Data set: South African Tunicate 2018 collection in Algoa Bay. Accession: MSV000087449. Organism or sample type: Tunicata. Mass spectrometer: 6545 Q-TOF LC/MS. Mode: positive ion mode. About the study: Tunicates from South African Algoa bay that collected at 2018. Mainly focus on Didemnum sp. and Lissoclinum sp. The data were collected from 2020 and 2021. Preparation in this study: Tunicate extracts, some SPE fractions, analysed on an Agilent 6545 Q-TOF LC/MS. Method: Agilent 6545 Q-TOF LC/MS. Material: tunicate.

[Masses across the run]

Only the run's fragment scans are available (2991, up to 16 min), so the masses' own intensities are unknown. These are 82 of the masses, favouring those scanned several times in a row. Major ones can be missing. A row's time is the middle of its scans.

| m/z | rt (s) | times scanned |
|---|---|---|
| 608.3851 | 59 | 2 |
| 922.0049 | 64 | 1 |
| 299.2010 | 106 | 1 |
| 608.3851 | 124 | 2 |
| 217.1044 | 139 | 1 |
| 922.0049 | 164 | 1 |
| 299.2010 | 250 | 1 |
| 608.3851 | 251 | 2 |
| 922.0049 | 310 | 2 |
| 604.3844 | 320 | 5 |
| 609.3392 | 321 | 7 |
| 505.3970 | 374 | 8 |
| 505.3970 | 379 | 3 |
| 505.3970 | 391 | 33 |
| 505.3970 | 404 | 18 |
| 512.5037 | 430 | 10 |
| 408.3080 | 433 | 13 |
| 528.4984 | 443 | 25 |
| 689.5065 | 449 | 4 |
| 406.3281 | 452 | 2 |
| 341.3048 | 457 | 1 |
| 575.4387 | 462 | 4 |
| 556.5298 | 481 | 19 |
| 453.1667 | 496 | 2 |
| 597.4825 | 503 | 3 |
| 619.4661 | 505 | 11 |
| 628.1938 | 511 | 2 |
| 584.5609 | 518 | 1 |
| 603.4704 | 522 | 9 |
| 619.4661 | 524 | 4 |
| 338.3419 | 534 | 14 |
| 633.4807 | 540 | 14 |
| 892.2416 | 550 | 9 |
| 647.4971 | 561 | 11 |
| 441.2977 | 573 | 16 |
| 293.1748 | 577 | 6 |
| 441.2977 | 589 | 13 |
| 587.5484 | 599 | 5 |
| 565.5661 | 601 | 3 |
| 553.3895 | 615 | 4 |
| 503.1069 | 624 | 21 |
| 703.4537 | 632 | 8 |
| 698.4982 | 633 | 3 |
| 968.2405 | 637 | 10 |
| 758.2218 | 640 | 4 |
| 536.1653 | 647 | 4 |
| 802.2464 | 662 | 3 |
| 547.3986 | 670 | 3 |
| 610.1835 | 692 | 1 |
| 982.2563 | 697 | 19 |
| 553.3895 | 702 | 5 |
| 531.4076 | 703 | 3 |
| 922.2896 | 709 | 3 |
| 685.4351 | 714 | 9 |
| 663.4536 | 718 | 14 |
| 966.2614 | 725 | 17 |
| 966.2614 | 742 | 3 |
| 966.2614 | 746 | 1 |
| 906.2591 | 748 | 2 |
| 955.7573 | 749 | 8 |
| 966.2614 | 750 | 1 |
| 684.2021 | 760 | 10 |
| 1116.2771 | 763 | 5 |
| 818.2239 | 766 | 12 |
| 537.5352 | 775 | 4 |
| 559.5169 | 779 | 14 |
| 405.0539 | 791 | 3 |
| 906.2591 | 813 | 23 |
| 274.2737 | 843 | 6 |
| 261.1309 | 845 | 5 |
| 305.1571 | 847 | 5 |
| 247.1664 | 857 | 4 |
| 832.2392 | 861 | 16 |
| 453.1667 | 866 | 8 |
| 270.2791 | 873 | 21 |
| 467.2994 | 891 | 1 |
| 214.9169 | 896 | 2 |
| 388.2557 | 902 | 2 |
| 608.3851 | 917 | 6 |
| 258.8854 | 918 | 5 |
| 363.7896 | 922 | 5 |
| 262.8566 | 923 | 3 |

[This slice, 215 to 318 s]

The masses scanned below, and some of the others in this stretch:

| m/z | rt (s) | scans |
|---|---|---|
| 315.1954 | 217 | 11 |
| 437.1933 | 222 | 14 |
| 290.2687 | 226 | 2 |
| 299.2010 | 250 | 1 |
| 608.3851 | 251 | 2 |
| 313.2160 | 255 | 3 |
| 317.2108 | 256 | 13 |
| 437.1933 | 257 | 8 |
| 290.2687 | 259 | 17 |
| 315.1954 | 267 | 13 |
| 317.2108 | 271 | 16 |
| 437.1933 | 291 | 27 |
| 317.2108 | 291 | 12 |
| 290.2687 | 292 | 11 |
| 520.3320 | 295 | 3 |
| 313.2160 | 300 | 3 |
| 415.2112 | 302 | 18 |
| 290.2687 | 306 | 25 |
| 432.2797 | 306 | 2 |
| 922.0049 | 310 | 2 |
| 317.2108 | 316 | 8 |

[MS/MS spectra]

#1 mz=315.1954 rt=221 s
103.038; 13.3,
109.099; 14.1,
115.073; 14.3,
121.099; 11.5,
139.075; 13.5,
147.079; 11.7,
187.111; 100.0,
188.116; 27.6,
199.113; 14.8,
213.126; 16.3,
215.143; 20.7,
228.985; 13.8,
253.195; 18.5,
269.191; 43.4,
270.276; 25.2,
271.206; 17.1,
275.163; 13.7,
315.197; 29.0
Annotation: Tentatively CC(C)c1ccc2c(c1)C(=O)CC1C(C)(C(=O)O)CCCC21C or a related isomer (C20H26O3, [M+H]+). (p = 0.57).
Annotated peaks: m/z 103.038 C4H7O3+ | m/z 139.075 C8H11O2+ (C12H16O lost) | m/z 187.111 C13H15O+ (C7H12O2 lost) | m/z 213.126 C15H17O+ (C5H10O2 lost) | m/z 215.143 C15H19O+ (C5H8O2 lost) | m/z 253.195 C19H25+ (CH2O3 lost) | m/z 269.191 C19H25O+ (CH2O2 lost) | m/z 271.206 C19H27O+ (CO2 lost) | m/z 275.163 C17H23O3+ (C3H4 lost) | m/z 315.197 C20H27O3+ (precursor)
Chance of each structure: CC(C)c1ccc2c(c1)C(=O)CC1C(C)(C(=O)O)CCCC21C as [M+H]+ 31% | CC1(C(=O)O)CCCC2(C)C1CCC1(C)c3cocc3C(O)CC12 as [M+H-H2O]+ 4% | something else 65%

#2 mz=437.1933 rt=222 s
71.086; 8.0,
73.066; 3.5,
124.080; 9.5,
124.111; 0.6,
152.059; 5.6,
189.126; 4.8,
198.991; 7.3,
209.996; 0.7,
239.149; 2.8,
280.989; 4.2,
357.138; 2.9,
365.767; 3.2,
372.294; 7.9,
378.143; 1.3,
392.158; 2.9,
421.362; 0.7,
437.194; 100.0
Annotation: Best ion formula, uncertain: C24H30NaO6+. A better scan would help confirm this.

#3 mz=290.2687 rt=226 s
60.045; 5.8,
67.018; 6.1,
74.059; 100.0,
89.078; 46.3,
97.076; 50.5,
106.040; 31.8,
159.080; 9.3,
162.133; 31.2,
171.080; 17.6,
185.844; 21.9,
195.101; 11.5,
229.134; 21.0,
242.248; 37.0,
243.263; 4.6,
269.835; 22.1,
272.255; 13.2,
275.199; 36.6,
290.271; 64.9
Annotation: Best ion formula, uncertain: C16H36NO3+. Much of the strong signal is not assigned to this ion.

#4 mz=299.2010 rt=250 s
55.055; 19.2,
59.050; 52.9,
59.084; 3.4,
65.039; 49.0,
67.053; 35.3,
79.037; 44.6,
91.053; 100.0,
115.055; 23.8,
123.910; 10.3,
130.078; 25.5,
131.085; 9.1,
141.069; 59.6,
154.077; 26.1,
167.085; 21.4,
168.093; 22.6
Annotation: Best ion formula, uncertain: C20H27O2+. (p = 0.71).
Annotated peaks: m/z 55.055 C4H7+ | m/z 65.039 C5H5+ | m/z 67.053 C5H7+ | m/z 115.055 C9H7+ (C11H20O2 lost) | m/z 130.078 C10H10+• | m/z 131.085 C10H11+ (C10H16O2 lost) | m/z 141.069 C11H9+ (C9H18O2 lost) | m/z 154.077 C12H10+• | m/z 167.085 C13H11+ (C7H16O2 lost) | m/z 168.093 C13H12+•

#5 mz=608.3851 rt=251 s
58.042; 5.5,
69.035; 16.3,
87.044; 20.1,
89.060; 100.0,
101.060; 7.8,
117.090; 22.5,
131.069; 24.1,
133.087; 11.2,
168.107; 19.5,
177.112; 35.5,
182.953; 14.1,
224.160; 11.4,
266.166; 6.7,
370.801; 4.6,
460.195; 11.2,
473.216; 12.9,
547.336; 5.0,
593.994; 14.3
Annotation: Likely HO-PEG13-OH, OCCOCCOCCOCCOCCOCCOCCOCCOCCOCCOCCOCCOCCO (C26H54O14, [M+NH4]+). (p = 0.85).
Annotated peaks: m/z 87.044 C4H7O2+ | m/z 89.060 C4H9O2+ | m/z 101.060 C5H9O2+ | m/z 131.069 C6H11O3+ | m/z 177.112 C8H17O4+
Chance of each structure for C26H54O14 [M+NH4]+: HO-PEG13-OH, OCCOCCOCCOCCOCCOCCOCCOCCOCCOCCOCCOCCOCCO 85% | something else 15%

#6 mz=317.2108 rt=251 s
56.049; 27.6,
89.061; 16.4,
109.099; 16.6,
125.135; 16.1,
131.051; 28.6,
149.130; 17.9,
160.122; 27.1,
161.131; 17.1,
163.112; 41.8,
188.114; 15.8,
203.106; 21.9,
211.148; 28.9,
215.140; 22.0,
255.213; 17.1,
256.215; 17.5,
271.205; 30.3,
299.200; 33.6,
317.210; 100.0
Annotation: The ion is C20H29O3+.

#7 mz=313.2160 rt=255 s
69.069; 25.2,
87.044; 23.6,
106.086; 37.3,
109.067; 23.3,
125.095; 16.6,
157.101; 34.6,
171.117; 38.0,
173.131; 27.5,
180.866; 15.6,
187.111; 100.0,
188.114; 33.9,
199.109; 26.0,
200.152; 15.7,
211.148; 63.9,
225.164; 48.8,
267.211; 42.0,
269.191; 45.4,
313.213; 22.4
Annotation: The ion is C21H29O2+. (p = 0.99).
Annotated peaks: m/z 69.069 C5H9+ | m/z 87.044 C4H7O2+ | m/z 157.101 C12H13+ (C9H16O2 lost) | m/z 171.117 C13H15+ (C8H14O2 lost) | m/z 187.111 C13H15O+ (C8H14O lost) | m/z 211.148 C16H19+ (C5H10O2 lost) | m/z 225.164 C17H21+ (C4H8O2 lost) | m/z 267.211 C20H27+ (CH2O2 lost) | m/z 269.191 C19H25O+ (C2H4O lost) | m/z 313.213 C21H29O2+ (precursor)
Chance of each structure: C=C(O)C1(C)CCCC2(C)c3ccc(C(C)C)cc3C(=O)CC12 as [M+H]+ 13% | Inonotusic acid, CC(=O)C12CCCC(C)(C)C1CC(=O)c1cc(C(C)C)ccc12 as [M+H]+ 10% | COC(=O)C1(C)CCCC2(C)c3ccc(C(C)C)cc3C(O)CC12 as [M+H-H2O]+ 4% | something else 73%

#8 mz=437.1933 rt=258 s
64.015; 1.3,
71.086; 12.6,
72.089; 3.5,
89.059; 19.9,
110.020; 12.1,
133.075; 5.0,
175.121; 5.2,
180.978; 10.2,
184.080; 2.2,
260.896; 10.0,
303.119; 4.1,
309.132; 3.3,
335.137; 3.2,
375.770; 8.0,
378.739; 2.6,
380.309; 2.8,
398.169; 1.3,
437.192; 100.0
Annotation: Best ion formula, uncertain: C24H30NaO6+. A better scan would help confirm this.

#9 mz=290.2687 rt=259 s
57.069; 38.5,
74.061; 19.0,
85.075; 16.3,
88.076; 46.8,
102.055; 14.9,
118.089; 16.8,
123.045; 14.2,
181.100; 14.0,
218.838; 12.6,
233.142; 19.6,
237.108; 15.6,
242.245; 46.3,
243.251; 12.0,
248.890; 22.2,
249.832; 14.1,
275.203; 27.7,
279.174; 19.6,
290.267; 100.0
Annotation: Ion C16H36NO3+, likely [M+H]+ of C16H35NO3; structure open. Much of the strong signal is not assigned to this ion.

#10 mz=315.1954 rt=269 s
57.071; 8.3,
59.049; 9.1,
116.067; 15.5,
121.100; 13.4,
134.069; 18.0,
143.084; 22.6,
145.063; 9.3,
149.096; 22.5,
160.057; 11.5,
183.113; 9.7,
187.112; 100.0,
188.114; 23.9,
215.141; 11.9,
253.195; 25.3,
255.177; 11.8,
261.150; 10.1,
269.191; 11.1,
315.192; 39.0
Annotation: Ion C20H27O3+, likely [M+H]+ of C20H26O3; structure open.

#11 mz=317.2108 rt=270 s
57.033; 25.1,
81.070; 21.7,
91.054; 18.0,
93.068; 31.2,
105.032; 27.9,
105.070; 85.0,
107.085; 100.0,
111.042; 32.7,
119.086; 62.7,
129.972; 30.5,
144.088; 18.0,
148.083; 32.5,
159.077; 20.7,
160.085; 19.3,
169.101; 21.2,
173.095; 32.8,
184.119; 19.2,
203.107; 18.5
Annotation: The ion is C20H29O3+. (p = 0.99).
Annotated peaks: m/z 57.033 C3H5O+ | m/z 81.070 C6H9+ | m/z 91.054 C7H7+ | m/z 105.070 C8H9+ | m/z 107.085 C8H11+ | m/z 119.086 C9H11+ (C11H18O3 lost) | m/z 169.101 C13H13+ (C7H16O3 lost) | m/z 203.107 C13H15O2+ (C7H14O lost)

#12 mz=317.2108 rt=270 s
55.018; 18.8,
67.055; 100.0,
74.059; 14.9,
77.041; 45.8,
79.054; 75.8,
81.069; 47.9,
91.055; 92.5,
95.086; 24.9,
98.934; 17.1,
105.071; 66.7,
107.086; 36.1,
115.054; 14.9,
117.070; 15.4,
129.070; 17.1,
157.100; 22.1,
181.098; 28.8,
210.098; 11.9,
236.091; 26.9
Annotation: The ion is C20H29O3+. (p = 1.00).
Annotated peaks: m/z 55.018 C3H3O+ | m/z 67.055 C5H7+ | m/z 79.054 C6H7+ | m/z 81.069 C6H9+ | m/z 91.055 C7H7+ | m/z 95.086 C7H11+ | m/z 107.086 C8H11+ | m/z 115.054 C9H7+ | m/z 117.070 C9H9+ | m/z 129.070 C10H9+ (C10H20O3 lost)

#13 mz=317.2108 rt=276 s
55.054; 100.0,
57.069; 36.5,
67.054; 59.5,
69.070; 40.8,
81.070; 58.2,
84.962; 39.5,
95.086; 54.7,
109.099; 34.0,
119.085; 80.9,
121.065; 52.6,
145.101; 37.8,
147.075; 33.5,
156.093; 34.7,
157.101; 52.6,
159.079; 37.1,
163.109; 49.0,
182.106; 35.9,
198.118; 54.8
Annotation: The ion is C20H29O3+. (p = 0.97).
Annotated peaks: m/z 55.054 C4H7+ | m/z 57.069 C4H9+ | m/z 67.054 C5H7+ | m/z 69.070 C5H9+ | m/z 81.070 C6H9+ | m/z 95.086 C7H11+ | m/z 119.085 C9H11+ (C11H18O3 lost) | m/z 121.065 C8H9O+ (C12H20O2 lost) | m/z 145.101 C11H13+ (C9H16O3 lost) | m/z 156.093 C12H12+• | m/z 157.101 C12H13+ (C8H16O3 lost)

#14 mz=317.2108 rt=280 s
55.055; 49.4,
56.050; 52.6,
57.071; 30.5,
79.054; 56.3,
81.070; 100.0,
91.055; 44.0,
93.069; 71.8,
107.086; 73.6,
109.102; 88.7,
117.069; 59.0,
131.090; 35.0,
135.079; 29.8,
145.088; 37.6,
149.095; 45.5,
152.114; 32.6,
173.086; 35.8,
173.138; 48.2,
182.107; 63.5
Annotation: The ion is C20H29O3+. (p = 0.99).
Annotated peaks: m/z 55.055 C4H7+ | m/z 79.054 C6H7+ | m/z 81.070 C6H9+ | m/z 91.055 C7H7+ | m/z 93.069 C7H9+ | m/z 107.086 C8H11+ | m/z 109.102 C8H13+ | m/z 117.069 C9H9+ | m/z 135.079 C9H11O+ (C11H18O2 lost) | m/z 149.095 C10H13O+ (C10H16O2 lost)

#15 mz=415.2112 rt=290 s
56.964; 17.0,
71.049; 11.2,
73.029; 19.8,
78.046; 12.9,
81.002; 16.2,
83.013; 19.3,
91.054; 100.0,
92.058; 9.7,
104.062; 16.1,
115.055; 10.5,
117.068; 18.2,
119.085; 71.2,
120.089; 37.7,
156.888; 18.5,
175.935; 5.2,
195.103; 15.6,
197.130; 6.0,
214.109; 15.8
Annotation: The ion is C24H31O6+. (p = 0.91).
Annotated peaks: m/z 71.049 C4H7O+ | m/z 73.029 C3H5O2+ | m/z 78.046 C6H6+• | m/z 83.013 C4H3O2+ | m/z 91.054 C7H7+ | m/z 104.062 C8H8+• | m/z 115.055 C9H7+ | m/z 119.085 C9H11+
Chance of each structure: Schizandrin, COc1cc2c(c(OC)c1OC)-c1c(cc(OC)c(OC)c1OC)CC(C)(O)C(C)C2 as [M+H-H2O]+ 15% | CCc1ccc(C2OC3COC(c4ccc(CC)cc4)OC3C(C(O)CO)O2)cc1 as [M+H]+ 8% | something else 77%

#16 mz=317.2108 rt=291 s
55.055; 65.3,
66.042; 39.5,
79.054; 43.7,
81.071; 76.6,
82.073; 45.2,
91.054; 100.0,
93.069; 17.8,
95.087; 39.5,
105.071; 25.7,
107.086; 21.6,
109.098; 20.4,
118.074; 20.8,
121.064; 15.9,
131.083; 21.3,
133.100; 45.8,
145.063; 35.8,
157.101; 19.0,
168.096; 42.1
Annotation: The ion is C20H29O3+. (p = 1.00).
Annotated peaks: m/z 55.055 C4H7+ | m/z 79.054 C6H7+ | m/z 81.071 C6H9+ | m/z 91.054 C7H7+ | m/z 93.069 C7H9+ | m/z 105.071 C8H9+ | m/z 107.086 C8H11+ | m/z 121.064 C8H9O+ (C12H20O2 lost) | m/z 157.101 C12H13+ (C8H16O3 lost)
Chance of each structure for C20H32O5 [M+H-2H2O]+: PGI2, CCCCCC(O)C=CC1C(O)CC2OC(=CCCCC(=O)O)CC21 9% | Prostaglandin H2, CCCCCC(O)C=CC1C2CC(OO2)C1CC=CCCCC(=O)O 6% | something else 85%

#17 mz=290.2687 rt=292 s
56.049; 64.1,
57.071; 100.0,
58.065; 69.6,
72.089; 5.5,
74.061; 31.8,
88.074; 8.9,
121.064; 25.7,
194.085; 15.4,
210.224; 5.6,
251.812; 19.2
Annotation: The ion is C16H36NO3+. (p = 0.99).
Annotated peaks: m/z 56.049 C3H6N+ | m/z 57.071 C4H9+ | m/z 58.065 C3H8N+
Chance of each structure: 16-hydroxypalmitic acid, O=C(O)CCCCCCCCCCCCCCCO as [M+NH4]+ 14% | 1-(2-butoxyethoxy)-3-(3-ethylpentan-3-ylamino)propan-2-ol, CCCCOCCOCC(O)CNC(CC)(CC)CC as [M+H]+ 4% | 1-(2-butoxyethoxy)-3-(heptan-2-ylamino)propan-2-ol, CCCCCC(C)NCC(O)COCCOCCCC as [M+H]+ 4% | something else 78%

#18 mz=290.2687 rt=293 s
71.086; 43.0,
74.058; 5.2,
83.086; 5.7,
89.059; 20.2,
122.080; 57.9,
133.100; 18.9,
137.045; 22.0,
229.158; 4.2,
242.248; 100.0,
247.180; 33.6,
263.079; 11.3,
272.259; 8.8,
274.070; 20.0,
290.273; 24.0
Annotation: The ion is C16H36NO3+. (p = 0.95).
Annotated peaks: m/z 71.086 C5H11+ | m/z 83.086 C6H11+ | m/z 122.080 C4H12NO3+ (C12H24 lost) | m/z 242.248 C15H32NO+ (CH4O2 lost) | m/z 272.259 C16H34NO2+ (H2O lost)
Chance of each structure for C16H32O3 [M+NH4]+: hydroxyhexadecanoate, CCCCCCCCCCCCCCC(O)C(=O)O 11% | something else 89%

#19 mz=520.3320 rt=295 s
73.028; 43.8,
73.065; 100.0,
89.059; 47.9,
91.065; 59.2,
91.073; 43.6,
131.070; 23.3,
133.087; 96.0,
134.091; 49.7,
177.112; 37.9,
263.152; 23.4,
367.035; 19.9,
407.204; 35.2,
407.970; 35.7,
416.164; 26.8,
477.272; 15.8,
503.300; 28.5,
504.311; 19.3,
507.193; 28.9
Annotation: Best ion formula, uncertain: C22H50NO12+.

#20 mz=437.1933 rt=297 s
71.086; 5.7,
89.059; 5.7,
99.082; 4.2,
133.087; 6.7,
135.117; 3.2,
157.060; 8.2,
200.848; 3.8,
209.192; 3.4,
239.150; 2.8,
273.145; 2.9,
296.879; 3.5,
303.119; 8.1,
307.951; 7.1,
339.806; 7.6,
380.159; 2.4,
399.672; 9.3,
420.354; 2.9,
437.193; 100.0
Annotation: Best ion formula, uncertain: C24H30NaO6+. A better scan would help confirm this.

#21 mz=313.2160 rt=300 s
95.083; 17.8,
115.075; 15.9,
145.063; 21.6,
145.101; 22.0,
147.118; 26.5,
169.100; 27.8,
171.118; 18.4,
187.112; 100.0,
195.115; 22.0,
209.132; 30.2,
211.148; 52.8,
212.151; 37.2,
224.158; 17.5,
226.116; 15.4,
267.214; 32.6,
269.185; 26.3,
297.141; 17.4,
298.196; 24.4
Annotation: The ion is C21H29O2+.

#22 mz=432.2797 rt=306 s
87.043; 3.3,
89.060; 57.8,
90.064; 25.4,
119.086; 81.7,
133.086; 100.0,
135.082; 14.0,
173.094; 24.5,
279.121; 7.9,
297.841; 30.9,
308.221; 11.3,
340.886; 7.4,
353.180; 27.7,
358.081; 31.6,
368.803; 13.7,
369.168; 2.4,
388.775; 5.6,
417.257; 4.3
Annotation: Best ion formula, uncertain: C18H42NO10+. A better scan would help confirm this. (p = 0.81).
Annotated peaks: m/z 89.060 C4H9O2+ | m/z 119.086 C9H11+ | m/z 133.086 C6H13O3+

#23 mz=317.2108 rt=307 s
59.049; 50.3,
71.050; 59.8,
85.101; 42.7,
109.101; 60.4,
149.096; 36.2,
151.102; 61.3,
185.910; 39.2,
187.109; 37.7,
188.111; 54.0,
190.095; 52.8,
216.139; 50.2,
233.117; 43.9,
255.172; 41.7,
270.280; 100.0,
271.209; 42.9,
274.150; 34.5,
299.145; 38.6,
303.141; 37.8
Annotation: Ion C20H29O3+, likely [M+H]+ of C20H28O3; structure open. Much of the strong signal is not assigned to this ion.

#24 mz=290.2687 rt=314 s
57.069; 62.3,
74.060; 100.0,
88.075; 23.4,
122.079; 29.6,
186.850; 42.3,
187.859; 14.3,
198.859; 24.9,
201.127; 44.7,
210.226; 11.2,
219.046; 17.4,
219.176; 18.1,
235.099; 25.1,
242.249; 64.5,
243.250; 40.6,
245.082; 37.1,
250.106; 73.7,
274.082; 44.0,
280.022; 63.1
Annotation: Small ions: 88.075 C4H10NO+, 74.060 C3H8NO+, 57.069 C4H9+. Formula: undetermined. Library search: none.

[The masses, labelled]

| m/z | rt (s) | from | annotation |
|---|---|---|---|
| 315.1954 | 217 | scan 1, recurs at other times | tentatively CC(C)c1ccc2c(c1)C(=O)CC1C(C)(C(=O)O)CCCC21C or an isomer, C20H26O3 [M+H]+ (perhaps background, or a peak's tail) |
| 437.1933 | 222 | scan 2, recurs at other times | tentatively C24H30NaO6+ (perhaps background, or a peak's tail) |
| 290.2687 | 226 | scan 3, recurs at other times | tentatively C16H36NO3+ (the spectrum may be mixed) (perhaps background, or a peak's tail) |
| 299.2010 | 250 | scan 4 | tentatively C20H27O2+ |
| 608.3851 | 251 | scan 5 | likely HO-PEG13-OH, C26H54O14 [M+NH4]+, usually a lab contaminant |
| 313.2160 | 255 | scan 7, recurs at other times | C21H29O2+ (perhaps background, or a peak's tail) |
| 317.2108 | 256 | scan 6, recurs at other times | probably C20H29O3+ (perhaps background, or a peak's tail) |
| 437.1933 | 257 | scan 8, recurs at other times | tentatively C24H30NaO6+ (perhaps background, or a peak's tail) |
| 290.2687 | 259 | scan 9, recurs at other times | probably C16H35NO3 [M+H]+ (the spectrum may be mixed) (perhaps background, or a peak's tail) |
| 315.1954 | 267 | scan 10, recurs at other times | probably C20H26O3 [M+H]+ (perhaps background, or a peak's tail) |
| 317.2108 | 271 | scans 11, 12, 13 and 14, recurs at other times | C20H29O3+ (perhaps background, or a peak's tail) |
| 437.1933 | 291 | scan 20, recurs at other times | tentatively C24H30NaO6+ (perhaps background, or a peak's tail) |
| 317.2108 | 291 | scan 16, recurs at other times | C20H29O3+ (perhaps background, or a peak's tail) |
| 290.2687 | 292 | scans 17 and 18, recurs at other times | C16H36NO3+ (perhaps background, or a peak's tail) |
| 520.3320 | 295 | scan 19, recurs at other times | tentatively C22H50NO12+ (perhaps background, or a peak's tail) |
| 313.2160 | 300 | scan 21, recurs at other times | probably C21H29O2+ (perhaps background, or a peak's tail) |
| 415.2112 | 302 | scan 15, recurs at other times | C24H31O6+ (perhaps background, or a peak's tail) |
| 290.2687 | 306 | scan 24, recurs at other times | not assigned (perhaps background, or a peak's tail) |
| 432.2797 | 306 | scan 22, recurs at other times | tentatively C18H42NO10+ (perhaps background, or a peak's tail) |
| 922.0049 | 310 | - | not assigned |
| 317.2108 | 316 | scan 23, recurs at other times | probably C20H28O3 [M+H]+ (the spectrum may be mixed) (perhaps background, or a peak's tail) |